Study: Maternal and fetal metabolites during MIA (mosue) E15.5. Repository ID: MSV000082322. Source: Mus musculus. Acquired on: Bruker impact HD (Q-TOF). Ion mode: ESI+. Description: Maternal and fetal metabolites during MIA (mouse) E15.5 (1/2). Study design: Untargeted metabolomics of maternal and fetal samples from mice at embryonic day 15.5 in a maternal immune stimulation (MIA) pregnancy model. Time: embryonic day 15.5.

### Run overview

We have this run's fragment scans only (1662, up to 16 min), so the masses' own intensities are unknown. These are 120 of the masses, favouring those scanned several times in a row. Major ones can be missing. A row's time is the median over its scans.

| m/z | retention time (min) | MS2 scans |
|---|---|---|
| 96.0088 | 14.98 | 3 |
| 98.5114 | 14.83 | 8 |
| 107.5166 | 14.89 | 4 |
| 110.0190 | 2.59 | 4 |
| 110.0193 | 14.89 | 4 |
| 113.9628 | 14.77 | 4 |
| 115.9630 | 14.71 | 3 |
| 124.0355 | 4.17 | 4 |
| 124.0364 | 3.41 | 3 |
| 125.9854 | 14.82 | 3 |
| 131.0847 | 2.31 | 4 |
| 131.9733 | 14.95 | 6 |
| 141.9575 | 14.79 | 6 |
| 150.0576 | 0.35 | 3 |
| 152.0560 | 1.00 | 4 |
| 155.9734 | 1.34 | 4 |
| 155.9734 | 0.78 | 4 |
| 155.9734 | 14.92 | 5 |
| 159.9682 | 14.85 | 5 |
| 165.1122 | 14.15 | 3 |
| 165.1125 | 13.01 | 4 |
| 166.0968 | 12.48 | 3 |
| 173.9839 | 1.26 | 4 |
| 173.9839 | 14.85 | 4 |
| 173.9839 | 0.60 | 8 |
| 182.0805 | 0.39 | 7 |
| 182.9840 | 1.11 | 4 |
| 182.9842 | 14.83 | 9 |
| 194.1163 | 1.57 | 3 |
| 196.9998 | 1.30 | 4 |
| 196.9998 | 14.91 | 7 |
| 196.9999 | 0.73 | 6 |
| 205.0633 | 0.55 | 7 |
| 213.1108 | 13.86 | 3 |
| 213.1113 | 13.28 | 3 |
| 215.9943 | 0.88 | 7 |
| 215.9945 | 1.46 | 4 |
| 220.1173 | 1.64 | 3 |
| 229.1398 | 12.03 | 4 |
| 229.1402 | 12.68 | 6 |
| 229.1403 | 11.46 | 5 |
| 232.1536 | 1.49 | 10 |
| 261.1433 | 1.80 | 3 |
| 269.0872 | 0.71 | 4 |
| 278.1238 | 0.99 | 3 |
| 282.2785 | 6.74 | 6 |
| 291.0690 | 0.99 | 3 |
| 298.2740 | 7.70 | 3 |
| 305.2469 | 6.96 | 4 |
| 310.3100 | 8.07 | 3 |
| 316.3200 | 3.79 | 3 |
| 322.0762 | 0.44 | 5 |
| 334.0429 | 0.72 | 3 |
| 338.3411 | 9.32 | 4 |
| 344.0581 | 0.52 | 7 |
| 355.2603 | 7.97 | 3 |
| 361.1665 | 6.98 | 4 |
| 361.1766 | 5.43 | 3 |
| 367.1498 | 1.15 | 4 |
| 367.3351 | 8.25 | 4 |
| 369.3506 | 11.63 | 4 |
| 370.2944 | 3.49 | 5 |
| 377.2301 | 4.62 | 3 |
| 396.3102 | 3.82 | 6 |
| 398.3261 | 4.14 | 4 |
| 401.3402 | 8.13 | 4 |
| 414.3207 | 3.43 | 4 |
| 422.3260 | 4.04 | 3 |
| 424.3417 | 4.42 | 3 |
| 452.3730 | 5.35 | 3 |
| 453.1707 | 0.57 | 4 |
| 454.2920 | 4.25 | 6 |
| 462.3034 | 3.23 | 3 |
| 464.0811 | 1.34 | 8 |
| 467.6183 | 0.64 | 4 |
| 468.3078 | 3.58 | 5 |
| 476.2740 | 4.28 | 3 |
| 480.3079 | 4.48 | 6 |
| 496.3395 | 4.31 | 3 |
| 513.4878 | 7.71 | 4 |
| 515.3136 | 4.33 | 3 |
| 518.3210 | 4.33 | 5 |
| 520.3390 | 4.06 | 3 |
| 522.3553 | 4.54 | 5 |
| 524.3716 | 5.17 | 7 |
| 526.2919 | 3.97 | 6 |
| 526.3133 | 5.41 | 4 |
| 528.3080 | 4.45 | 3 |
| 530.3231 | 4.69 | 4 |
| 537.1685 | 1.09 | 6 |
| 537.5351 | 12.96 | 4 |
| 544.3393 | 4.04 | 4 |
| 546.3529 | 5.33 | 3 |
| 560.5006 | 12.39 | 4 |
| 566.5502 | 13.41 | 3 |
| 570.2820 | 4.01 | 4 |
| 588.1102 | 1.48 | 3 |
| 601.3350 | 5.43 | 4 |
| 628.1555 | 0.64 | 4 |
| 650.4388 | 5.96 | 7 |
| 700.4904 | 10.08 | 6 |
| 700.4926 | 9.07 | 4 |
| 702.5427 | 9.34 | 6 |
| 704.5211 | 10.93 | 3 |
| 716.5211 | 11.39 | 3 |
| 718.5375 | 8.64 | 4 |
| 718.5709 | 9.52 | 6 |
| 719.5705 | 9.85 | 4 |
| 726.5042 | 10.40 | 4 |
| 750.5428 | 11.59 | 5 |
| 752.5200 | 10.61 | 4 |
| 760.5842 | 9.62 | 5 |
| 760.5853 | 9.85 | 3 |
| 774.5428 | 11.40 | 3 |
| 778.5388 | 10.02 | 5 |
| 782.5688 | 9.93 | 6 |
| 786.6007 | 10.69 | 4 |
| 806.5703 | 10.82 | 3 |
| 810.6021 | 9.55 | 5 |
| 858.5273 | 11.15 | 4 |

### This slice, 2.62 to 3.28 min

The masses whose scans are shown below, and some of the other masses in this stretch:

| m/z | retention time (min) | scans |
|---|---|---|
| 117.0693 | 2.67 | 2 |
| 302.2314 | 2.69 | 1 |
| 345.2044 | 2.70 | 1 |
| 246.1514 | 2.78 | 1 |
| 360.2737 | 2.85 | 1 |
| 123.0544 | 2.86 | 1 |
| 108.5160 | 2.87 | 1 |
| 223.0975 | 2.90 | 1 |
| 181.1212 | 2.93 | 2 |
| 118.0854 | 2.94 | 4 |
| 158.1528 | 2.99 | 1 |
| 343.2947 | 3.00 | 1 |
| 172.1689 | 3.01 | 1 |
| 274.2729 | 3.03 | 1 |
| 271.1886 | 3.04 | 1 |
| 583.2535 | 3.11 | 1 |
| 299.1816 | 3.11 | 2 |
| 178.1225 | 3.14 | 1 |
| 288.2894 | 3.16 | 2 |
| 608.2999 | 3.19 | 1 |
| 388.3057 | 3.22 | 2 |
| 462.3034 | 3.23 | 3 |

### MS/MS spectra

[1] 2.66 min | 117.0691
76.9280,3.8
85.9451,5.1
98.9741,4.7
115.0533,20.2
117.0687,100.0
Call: Ion formula C9H9+; adduct and structure open. This scan alone may not settle the call.

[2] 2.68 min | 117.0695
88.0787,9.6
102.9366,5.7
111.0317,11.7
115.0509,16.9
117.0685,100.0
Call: Ion formula probably C9H9+.

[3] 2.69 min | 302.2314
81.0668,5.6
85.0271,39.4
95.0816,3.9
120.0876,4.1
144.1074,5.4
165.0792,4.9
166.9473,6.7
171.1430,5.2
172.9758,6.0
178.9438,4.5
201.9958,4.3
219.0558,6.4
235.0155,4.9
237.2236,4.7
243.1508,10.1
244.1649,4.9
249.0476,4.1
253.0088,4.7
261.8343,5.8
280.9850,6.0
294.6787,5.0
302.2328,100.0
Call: Ion formula probably C16H32NO4+. This scan alone may not settle the call.

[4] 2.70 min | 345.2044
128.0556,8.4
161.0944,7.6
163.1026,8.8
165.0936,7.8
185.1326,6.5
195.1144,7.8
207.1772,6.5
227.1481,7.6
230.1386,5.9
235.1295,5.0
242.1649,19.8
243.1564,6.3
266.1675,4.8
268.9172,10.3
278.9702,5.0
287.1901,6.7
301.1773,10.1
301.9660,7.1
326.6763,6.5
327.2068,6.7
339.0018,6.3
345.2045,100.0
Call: Ion formula probably C21H29O4+. This scan alone may not settle the call.

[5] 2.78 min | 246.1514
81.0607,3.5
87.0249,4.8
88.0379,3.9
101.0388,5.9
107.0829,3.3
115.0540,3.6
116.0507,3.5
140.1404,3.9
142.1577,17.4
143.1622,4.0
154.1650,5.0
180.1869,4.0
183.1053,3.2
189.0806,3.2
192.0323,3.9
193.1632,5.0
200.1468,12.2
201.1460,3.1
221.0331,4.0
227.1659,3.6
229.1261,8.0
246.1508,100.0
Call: Ion formula probably C12H24NO2S+.

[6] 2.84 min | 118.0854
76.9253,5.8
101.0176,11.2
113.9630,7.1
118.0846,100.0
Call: Ion formula probably C5H12NO2+. This scan alone may not settle the call.

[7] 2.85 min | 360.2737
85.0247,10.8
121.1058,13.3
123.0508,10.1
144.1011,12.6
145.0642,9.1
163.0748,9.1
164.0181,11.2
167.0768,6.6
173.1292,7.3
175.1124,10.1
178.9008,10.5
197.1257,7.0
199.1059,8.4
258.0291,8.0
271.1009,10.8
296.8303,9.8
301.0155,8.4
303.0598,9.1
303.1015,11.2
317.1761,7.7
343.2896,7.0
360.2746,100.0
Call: Ion formula probably C19H38NO5+.

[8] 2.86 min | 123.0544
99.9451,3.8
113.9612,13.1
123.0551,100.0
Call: Reads as inorganic or metal-containing ion.

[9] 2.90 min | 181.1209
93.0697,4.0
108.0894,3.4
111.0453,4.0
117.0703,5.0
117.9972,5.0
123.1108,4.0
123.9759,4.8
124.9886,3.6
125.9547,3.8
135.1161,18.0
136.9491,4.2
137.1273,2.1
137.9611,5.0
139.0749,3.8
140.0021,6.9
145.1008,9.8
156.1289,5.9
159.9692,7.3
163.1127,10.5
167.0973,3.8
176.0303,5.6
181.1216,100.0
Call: Ion formula C11H17O2+; adduct and structure open. This scan alone may not settle the call.

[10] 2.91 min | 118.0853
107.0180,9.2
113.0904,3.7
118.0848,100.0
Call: Ion formula probably C5H12NO2+. This scan alone may not settle the call.

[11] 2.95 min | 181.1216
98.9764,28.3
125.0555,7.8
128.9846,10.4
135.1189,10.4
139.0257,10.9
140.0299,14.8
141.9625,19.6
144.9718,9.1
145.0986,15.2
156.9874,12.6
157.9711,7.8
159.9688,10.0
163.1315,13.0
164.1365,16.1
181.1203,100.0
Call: Ion formula C11H17O2+; adduct and structure open. This scan alone may not settle the call.

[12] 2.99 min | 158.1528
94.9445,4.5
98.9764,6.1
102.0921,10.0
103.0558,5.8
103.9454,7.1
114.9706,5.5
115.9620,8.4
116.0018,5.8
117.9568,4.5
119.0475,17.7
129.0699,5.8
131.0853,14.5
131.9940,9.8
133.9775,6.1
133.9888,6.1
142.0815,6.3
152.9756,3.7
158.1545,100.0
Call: Ion formula probably C9H20NO+. This scan alone may not settle the call.

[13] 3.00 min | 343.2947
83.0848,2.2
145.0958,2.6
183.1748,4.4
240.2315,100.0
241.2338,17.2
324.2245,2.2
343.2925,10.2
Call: Ion formula C19H39N2O3+; adduct and structure open. Class: Carboxylic acids and derivatives. This scan alone may not settle the call.
Peaks:
  343.2925: C19H39N2O3+ (precursor)
  240.2315: C15H30NO+

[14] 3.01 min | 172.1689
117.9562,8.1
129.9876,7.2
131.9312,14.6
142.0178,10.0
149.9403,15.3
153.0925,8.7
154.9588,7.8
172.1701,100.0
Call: Ion formula probably C10H22NO+.

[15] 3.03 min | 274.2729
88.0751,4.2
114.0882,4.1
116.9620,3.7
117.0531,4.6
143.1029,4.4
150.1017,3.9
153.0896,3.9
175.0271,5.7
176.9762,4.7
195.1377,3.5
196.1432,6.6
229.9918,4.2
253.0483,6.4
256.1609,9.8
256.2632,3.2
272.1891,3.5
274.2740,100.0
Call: Ion formula probably C16H36NO2+.

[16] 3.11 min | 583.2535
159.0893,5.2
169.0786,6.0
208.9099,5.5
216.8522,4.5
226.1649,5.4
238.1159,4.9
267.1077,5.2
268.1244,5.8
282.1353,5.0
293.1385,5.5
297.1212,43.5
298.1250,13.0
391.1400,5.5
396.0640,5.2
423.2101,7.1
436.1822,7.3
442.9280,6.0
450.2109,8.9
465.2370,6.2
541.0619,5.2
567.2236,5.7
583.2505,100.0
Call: Ion formula probably C33H35N4O6+.
Peaks:
  583.2505: C33H35N4O6+ (precursor)
  567.2236: C32H31N4O6+ (loss of CH4)
  450.2109: C26H30N2O5+•
  436.1822: C24H26N3O5+
  297.1212: C17H17N2O3+
  282.1353: C17H18N2O2+•
  268.1244: C21H16+•
  267.1077: C11H15N4O4+

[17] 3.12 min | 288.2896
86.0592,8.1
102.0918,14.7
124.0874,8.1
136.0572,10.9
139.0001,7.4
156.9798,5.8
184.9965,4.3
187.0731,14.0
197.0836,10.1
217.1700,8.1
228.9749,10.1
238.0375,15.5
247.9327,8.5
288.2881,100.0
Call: Ion formula C17H38NO2+; adduct and structure open. This scan alone may not settle the call.

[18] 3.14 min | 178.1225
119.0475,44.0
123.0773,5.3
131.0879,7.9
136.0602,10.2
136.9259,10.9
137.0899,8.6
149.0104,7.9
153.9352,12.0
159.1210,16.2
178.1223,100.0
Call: Ion formula C11H16NO+; adduct and structure open. This scan alone may not settle the call.

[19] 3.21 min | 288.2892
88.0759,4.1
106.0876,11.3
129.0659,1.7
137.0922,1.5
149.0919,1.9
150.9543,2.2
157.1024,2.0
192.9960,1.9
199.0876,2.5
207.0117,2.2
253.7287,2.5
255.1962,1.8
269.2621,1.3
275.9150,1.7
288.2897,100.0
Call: Ion formula C17H38NO2+; adduct and structure open.

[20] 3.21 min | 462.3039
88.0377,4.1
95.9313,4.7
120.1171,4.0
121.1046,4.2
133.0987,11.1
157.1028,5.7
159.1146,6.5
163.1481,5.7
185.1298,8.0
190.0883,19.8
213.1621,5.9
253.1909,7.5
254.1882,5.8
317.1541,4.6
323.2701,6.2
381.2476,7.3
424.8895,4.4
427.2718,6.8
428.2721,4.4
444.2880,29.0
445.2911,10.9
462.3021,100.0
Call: Low-mass fragments fit 163.1481 C12H19+. Formula: undetermined. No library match.

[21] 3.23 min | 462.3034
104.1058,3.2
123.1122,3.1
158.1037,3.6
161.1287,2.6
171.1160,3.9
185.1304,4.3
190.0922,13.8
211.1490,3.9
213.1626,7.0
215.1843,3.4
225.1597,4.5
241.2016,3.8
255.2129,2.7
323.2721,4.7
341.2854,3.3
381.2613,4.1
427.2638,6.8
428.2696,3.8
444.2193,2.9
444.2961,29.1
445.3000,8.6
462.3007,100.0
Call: Losses from the precursor: H2O + NH3 to 427.2638. Low-mass fragments fit 171.1160 C13H15+, 104.1058 C5H14NO+. Formula: undetermined. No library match.

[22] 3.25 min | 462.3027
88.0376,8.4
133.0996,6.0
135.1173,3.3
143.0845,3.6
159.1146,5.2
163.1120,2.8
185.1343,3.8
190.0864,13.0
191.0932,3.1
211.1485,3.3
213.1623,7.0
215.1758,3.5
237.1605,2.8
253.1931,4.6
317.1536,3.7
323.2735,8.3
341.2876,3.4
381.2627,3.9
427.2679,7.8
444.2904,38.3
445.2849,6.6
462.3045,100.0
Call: Losses from the precursor: H2O to 444.2904. Low-mass fragments fit 143.0845 C11H11+. Formula: undetermined. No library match.

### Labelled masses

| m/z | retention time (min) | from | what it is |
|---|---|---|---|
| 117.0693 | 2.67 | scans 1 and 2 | probably C9H9+ |
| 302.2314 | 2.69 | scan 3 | tentatively C16H32NO4+ |
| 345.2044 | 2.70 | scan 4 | tentatively C21H29O4+ |
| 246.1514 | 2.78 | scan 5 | tentatively C12H24NO2S+ |
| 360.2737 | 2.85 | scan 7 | tentatively C19H38NO5+ |
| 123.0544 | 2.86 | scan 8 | probably an inorganic or metal-containing ion |
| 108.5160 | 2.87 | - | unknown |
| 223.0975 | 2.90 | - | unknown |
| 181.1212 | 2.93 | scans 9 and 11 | probably C11H17O2+ |
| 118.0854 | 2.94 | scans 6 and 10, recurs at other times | tentatively C5H12NO2+ (perhaps background, or a peak's tail) |
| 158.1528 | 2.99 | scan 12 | tentatively C9H20NO+ |
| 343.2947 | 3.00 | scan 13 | probably C19H39N2O3+ |
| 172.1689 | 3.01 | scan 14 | tentatively C10H22NO+ |
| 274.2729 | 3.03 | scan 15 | tentatively C16H36NO2+ |
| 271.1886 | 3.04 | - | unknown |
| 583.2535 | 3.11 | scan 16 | tentatively C33H35N4O6+ |
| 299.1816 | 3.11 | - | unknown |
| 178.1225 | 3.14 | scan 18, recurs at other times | probably C11H16NO+ (perhaps background, or a peak's tail) |
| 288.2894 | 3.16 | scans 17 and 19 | probably C17H38NO2+ |
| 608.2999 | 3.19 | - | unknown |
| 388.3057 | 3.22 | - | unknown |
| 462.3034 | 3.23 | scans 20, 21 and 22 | unknown |